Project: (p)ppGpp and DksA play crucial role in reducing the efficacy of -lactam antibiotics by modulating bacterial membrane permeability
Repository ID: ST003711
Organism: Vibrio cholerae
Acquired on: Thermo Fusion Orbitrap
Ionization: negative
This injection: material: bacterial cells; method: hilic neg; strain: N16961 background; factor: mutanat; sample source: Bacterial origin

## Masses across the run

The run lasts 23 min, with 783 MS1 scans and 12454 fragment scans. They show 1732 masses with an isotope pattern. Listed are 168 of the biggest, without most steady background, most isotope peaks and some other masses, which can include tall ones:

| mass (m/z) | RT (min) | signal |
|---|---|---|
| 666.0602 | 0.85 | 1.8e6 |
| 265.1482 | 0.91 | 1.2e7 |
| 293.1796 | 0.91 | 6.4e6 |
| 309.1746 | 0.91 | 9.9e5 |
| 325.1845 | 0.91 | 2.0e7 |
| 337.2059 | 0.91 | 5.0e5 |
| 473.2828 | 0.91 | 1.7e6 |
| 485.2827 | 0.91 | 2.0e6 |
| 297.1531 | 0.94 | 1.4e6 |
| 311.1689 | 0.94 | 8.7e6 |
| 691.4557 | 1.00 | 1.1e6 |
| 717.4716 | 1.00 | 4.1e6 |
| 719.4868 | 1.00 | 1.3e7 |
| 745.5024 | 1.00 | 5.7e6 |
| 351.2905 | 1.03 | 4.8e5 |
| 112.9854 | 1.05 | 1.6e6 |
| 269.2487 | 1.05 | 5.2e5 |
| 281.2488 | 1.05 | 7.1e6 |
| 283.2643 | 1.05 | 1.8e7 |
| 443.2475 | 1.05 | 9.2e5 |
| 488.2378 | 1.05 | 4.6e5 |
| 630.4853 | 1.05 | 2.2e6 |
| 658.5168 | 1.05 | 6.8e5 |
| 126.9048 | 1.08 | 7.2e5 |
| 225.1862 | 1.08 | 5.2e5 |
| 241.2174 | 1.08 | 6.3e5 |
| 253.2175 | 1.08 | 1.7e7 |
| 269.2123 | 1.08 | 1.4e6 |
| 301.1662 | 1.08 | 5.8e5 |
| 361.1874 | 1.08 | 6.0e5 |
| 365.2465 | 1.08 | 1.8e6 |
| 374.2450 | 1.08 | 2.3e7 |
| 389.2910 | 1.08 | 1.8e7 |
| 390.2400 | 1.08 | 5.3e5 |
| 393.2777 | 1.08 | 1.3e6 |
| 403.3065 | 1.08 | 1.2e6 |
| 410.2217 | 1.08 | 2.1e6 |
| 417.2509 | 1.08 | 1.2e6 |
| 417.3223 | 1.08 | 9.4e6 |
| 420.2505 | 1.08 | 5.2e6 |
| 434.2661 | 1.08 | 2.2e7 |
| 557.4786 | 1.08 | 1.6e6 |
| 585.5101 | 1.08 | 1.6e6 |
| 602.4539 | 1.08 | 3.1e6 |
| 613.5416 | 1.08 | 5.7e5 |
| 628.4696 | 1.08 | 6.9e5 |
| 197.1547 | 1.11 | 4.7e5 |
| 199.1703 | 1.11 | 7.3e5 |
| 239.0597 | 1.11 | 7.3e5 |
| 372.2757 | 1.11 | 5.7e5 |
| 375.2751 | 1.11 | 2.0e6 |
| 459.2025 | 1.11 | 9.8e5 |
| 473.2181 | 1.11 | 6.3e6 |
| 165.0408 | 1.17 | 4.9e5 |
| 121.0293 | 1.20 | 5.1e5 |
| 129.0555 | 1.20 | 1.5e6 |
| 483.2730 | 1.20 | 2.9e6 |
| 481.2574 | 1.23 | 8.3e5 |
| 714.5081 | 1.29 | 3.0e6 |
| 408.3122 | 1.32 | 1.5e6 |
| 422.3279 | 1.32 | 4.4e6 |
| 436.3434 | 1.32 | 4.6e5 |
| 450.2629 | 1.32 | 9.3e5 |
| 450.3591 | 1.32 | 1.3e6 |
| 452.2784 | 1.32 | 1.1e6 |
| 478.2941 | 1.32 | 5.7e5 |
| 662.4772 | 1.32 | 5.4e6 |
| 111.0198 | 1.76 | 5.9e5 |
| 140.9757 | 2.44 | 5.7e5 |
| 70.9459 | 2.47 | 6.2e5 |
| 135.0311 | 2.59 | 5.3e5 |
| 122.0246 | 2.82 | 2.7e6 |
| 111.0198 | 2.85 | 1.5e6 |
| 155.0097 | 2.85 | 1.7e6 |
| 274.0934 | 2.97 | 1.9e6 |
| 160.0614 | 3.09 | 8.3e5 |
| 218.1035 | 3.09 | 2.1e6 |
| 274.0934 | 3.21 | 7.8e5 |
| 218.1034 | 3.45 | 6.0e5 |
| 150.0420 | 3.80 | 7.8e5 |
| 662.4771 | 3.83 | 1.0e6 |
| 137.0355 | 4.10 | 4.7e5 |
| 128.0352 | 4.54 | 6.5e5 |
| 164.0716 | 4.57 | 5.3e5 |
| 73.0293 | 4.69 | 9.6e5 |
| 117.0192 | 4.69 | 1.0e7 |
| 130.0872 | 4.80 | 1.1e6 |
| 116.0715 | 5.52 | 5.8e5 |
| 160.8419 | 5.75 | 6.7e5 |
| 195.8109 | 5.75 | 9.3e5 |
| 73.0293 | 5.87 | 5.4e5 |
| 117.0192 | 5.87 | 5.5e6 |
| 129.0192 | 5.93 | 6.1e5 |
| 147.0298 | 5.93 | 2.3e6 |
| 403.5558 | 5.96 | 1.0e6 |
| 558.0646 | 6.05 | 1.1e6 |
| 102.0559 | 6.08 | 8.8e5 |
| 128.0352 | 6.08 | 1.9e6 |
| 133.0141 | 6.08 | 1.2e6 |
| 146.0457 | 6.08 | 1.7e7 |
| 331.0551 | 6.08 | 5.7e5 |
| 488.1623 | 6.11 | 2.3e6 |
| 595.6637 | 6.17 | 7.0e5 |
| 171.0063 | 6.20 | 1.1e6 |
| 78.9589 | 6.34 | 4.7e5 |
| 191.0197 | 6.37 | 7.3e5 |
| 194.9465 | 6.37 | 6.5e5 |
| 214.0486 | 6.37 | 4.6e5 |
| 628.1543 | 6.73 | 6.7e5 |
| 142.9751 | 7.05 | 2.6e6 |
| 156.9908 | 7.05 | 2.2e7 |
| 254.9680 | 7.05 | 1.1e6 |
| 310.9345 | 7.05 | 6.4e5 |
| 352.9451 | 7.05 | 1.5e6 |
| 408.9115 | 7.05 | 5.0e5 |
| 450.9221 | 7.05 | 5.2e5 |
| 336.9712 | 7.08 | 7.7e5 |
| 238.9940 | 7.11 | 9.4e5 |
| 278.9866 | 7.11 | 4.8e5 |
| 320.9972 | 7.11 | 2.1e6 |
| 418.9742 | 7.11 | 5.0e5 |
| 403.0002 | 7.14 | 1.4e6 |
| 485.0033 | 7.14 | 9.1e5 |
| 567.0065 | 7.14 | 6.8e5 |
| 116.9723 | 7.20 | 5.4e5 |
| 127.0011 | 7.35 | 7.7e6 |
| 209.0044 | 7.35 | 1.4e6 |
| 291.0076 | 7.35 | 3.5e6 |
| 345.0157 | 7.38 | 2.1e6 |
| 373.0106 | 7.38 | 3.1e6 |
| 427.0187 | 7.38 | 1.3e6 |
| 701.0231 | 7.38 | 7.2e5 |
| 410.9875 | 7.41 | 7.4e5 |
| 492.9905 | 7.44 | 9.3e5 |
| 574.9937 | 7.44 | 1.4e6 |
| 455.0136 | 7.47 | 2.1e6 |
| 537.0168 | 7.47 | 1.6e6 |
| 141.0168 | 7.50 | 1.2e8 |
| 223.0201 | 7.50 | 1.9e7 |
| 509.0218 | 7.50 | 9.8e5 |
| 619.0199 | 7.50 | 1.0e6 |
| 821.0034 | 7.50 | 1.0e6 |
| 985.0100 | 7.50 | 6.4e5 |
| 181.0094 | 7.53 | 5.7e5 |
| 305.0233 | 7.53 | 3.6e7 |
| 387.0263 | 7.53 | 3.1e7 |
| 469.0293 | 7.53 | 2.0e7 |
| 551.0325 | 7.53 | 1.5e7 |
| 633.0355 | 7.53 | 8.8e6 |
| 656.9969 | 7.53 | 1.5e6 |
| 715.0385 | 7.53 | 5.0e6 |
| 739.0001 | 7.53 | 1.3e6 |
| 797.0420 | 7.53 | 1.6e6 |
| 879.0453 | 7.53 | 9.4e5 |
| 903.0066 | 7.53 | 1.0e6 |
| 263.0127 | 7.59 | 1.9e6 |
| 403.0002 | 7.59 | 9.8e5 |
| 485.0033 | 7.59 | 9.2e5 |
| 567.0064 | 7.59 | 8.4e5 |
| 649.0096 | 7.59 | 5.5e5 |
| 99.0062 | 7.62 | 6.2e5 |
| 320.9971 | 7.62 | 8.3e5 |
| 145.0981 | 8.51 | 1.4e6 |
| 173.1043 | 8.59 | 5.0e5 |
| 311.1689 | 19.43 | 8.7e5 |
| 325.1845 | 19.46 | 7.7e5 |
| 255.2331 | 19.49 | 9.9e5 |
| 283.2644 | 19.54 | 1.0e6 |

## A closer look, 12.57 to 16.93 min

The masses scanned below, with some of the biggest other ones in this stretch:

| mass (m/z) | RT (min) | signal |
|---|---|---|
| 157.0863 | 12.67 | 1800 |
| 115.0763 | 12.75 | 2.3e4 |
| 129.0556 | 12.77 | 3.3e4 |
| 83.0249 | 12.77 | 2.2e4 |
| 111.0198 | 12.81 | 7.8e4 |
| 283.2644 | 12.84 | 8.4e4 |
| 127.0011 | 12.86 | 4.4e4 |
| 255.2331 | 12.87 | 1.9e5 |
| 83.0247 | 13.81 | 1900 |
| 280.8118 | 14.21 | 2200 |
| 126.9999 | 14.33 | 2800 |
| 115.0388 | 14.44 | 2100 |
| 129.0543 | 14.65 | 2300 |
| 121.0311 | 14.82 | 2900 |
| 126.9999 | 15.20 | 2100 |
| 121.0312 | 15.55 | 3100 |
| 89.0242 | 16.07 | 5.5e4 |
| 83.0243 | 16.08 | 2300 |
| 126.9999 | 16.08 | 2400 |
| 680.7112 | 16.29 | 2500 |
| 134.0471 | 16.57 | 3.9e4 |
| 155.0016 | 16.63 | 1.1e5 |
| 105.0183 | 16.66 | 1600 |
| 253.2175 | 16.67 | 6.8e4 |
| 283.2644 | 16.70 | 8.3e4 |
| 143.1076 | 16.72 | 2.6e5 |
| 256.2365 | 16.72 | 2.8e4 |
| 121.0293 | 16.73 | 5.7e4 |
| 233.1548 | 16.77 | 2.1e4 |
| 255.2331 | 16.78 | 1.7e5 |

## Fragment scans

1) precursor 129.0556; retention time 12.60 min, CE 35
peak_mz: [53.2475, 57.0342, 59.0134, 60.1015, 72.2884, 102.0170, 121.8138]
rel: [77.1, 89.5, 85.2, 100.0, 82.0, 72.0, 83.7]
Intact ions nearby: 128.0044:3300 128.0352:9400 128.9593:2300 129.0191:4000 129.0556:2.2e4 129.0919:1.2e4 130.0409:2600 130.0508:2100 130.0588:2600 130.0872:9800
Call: Ion formula C6H9O3-; adduct and structure open. Some main peaks are unassigned, so the spectrum may be mixed.

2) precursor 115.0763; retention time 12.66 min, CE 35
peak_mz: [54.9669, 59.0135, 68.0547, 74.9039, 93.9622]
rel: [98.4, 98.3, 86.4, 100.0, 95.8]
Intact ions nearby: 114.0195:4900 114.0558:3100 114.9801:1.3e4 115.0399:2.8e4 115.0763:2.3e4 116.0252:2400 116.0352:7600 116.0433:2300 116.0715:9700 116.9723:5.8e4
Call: Ion formula C6H11O2-; adduct and structure open. A better scan would help confirm this. Some main peaks are unassigned, so the spectrum may be mixed. The spectrum may be mixed.

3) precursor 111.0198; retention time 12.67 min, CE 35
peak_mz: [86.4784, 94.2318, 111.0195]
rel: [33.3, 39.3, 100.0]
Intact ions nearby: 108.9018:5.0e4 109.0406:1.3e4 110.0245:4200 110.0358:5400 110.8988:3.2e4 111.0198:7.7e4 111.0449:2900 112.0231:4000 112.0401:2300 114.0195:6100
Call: Tentative composition C4H3N2O2-. A better scan would help confirm this.

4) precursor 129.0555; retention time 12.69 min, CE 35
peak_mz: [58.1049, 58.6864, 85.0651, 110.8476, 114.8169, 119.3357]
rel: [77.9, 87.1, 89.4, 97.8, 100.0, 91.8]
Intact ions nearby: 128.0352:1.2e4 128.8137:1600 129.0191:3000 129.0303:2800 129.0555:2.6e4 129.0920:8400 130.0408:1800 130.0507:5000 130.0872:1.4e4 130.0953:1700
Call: Tentative composition C6H9O3-. A better scan would help confirm this. Some main peaks are unassigned, so the spectrum may be mixed.

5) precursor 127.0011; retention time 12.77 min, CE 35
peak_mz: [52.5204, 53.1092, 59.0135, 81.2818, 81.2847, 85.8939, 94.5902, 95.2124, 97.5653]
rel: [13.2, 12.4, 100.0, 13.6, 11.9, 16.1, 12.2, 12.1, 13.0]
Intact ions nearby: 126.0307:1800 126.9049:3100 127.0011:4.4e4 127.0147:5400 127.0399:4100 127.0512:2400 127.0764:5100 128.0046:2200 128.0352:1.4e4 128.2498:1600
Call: Tentative composition C3H4NaO4-. This ion alone may not settle the call. Some main peaks are unassigned, so the spectrum may be mixed.

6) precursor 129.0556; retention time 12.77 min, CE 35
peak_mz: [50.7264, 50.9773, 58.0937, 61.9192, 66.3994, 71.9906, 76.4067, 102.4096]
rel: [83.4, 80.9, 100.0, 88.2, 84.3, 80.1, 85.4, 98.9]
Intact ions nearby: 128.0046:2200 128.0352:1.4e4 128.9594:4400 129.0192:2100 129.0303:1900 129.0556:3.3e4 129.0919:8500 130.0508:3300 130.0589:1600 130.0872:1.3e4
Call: Ion formula C6H9O3-; adduct and structure open. A better scan would help confirm this. Some main peaks are unassigned, so the spectrum may be mixed.

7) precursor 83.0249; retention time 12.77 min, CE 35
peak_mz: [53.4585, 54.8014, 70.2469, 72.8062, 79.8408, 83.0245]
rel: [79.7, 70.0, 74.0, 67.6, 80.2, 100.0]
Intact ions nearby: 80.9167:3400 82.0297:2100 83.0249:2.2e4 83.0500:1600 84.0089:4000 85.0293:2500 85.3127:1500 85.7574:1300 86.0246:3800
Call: Tentative composition C3H3N2O-. A better scan would help confirm this. Some main peaks are unassigned, so the spectrum may be mixed.

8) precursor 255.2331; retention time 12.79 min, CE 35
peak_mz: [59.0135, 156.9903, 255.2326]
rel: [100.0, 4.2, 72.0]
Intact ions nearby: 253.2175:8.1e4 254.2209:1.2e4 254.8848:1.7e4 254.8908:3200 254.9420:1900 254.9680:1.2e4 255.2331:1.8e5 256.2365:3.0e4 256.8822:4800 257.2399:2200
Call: Ion C16H31O2-, likely [M-H]- of C16H32O2; structure open.
Ranked candidates for C16H32O2 [M-H]-:
  Tetradecyl acetate, CCCCCCCCCCCCCCOC(C)=O: 0.13
  other: 0.87
Peaks:
  255.2326: precursor
  59.0135: C2H3O2-

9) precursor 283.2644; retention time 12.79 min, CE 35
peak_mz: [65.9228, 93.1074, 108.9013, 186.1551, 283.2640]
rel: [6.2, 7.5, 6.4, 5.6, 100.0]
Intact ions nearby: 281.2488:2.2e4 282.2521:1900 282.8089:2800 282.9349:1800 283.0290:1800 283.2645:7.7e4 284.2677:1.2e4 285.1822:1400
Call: Tentative composition C18H35O2-.

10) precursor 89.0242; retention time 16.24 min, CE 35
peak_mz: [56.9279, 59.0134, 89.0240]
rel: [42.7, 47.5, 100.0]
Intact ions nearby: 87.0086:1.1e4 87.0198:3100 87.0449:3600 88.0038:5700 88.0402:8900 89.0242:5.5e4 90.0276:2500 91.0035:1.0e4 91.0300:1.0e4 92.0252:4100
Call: Ion formula C3H5O3-; adduct and structure open. Possibly formed in the source.
Peaks:
  89.0240: precursor
  59.0134: C2H3O2- (loss of CH2O)

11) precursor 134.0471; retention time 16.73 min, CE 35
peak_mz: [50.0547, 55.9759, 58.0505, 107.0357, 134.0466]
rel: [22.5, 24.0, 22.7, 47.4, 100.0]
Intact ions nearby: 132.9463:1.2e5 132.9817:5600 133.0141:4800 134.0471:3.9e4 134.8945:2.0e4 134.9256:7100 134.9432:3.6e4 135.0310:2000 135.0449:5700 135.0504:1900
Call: Ion formula C5H4N5-; adduct and structure open. A better scan would help confirm this.

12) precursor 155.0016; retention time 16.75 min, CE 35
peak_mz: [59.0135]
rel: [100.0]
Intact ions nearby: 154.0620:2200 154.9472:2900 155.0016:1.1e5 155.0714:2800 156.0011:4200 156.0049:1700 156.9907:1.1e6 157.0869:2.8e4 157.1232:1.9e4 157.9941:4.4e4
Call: Tentative composition C3H7O5S-. The call may need more than this one scan.
Ranked candidates for C3H8O5S [M-H]-:
  LLQ, O=S(=O)(O)CC(O)CO: 0.45
  2,2-dihydroxypropane-1-sulfonic acid, CC(O)(O)CS(=O)(=O)O: 0.03
  other: 0.52
Peaks:
  59.0135: C2H3O2- (loss of CH4O3S)

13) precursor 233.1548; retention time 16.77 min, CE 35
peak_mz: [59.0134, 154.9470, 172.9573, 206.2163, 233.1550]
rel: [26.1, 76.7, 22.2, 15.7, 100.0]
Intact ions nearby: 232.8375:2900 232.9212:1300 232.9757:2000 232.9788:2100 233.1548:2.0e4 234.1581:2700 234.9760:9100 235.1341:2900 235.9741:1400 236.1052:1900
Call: Tentative composition C15H21O2-. A better scan would help confirm this.

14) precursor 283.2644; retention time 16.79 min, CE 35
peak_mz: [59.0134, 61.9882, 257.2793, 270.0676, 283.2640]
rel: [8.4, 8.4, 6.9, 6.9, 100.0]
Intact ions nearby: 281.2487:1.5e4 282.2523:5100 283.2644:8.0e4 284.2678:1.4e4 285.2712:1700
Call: Ion formula C18H35O2-; adduct and structure open.

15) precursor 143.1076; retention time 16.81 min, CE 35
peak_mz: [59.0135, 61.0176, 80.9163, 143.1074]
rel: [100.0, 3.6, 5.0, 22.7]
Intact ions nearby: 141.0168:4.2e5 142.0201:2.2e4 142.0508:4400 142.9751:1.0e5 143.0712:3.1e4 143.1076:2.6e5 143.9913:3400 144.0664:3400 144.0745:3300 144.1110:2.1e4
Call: Ion C8H15O2-, likely [M-H]- of C8H16O2; structure open.
Ranked candidates for C8H16O2 [M-H]-:
  octanoate, CCCCCCCC(=O)O: 0.27
  Hexyl acetate, CCCCCCOC(C)=O: 0.06
  other: 0.67
Peaks:
  143.1074: precursor
  59.0135: C2H3O2- (loss of C6H12)

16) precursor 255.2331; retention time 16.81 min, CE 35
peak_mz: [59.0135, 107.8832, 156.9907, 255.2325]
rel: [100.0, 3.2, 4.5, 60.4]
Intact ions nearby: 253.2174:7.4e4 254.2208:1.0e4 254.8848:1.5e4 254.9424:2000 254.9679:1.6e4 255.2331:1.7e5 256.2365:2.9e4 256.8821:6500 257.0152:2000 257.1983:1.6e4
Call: Ion C16H31O2-, likely [M-H]- of C16H32O2; structure open.
Ranked candidates for C16H32O2 [M-H]-:
  Tetradecyl acetate, CCCCCCCCCCCCCCOC(C)=O: 0.25
  tetradecan-2-yl acetate, CCCCCCCCCCCCC(C)OC(C)=O: 0.05
  tetradecan-7-yl acetate, CCCCCCCC(CCCCCC)OC(C)=O: 0.04
  tetradecan-6-yl acetate, CCCCCCCCC(CCCCC)OC(C)=O: 0.03
  other: 0.63
Peaks:
  255.2325: precursor
  59.0135: C2H3O2-

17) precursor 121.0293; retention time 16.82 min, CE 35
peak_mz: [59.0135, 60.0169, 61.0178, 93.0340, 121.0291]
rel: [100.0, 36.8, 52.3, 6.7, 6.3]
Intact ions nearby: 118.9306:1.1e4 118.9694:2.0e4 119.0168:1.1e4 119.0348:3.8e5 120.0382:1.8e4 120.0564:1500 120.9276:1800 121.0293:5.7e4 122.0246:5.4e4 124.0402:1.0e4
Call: Ion C7H5O2-, likely [M-H]- of C7H6O2; structure open.

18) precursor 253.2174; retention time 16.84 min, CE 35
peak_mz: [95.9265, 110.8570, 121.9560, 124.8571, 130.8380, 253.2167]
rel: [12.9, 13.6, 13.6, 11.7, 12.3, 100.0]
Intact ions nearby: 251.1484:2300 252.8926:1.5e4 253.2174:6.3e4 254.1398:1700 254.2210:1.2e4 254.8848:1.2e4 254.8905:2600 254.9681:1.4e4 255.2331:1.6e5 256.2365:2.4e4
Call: Tentative composition C16H29O2-.

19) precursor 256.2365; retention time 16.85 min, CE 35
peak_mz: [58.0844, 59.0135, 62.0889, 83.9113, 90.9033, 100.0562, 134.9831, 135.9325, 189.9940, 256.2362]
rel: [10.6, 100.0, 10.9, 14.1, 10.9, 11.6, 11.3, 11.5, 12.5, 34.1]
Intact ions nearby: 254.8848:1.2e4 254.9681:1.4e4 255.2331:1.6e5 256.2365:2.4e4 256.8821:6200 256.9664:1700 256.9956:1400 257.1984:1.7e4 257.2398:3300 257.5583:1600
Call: Ion C16H31O2-, likely [M-H]- of C16H32O2; structure open. The selected precursor is its M+1 isotope peak.

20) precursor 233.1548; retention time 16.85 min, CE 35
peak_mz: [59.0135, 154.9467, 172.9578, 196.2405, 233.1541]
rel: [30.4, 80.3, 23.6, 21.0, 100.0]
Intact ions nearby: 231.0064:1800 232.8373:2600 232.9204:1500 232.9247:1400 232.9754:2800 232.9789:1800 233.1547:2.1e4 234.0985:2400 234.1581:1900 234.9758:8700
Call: Tentative composition C15H21O2-. A better scan would help confirm this.

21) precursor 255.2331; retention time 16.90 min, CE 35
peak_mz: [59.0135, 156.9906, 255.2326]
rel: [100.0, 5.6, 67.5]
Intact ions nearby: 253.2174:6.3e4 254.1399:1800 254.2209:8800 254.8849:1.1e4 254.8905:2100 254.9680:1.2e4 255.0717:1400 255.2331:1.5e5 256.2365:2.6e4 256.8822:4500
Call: Ion C16H31O2-, likely [M-H]- of C16H32O2; structure open.
Ranked candidates for C16H32O2 [M-H]-:
  Palmitic acid, CCCCCCCCCCCCCCCC(=O)O: 0.35
  Tetradecyl acetate, CCCCCCCCCCCCCCOC(C)=O: 0.11
  other: 0.54
Peaks:
  255.2326: precursor
  59.0135: C2H3O2-

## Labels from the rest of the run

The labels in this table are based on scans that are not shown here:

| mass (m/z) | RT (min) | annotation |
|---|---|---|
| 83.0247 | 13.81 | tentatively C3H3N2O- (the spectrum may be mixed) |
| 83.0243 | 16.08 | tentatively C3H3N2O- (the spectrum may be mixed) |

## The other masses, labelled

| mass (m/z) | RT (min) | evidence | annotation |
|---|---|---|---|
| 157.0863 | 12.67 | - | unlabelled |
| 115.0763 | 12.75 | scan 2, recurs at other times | probably C6H11O2- (the spectrum may be mixed) (perhaps background, or a peak's tail) |
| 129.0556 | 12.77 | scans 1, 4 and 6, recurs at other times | probably C6H9O3- (the spectrum may be mixed) (perhaps background, or a peak's tail) |
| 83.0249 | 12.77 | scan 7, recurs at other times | tentatively C3H3N2O- (the spectrum may be mixed) (perhaps background, or a peak's tail) |
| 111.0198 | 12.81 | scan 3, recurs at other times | tentatively C4H3N2O2- (perhaps background, or a peak's tail) |
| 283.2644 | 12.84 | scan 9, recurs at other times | tentatively C18H35O2- (perhaps background, or a peak's tail) |
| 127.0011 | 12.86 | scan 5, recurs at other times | tentatively C3H4NaO4- (the spectrum may be mixed) (perhaps background, or a peak's tail) |
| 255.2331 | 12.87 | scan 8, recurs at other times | probably C16H32O2 [M-H]- (perhaps background, or a peak's tail) |
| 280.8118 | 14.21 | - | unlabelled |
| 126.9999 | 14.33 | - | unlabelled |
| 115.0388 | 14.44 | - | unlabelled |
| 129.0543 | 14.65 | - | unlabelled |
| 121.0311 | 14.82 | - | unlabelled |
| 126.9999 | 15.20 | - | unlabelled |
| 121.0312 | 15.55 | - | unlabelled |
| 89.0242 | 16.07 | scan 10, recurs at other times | probably C3H5O3- (perhaps background, or a peak's tail) |
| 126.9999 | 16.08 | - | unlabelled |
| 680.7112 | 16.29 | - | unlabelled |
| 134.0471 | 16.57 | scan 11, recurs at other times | probably C5H4N5- (perhaps background, or a peak's tail) |
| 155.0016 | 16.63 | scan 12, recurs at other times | tentatively C3H7O5S- (perhaps background, or a peak's tail) |
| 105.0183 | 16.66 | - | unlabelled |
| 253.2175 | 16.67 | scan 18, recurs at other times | tentatively C16H29O2- (perhaps background, or a peak's tail) |
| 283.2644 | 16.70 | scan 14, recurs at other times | probably C18H35O2- (perhaps background, or a peak's tail) |
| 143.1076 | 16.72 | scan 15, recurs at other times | probably C8H16O2 [M-H]- (perhaps background, or a peak's tail) |
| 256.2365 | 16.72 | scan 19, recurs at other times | perhaps an isotope peak of C16H31O2- (perhaps background, or a peak's tail) |
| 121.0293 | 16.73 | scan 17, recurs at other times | probably C7H6O2 [M-H]- (perhaps background, or a peak's tail) |
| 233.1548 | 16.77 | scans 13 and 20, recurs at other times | tentatively C15H21O2- (perhaps background, or a peak's tail) |
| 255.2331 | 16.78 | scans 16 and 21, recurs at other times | probably C16H32O2 [M-H]- (perhaps background, or a peak's tail) |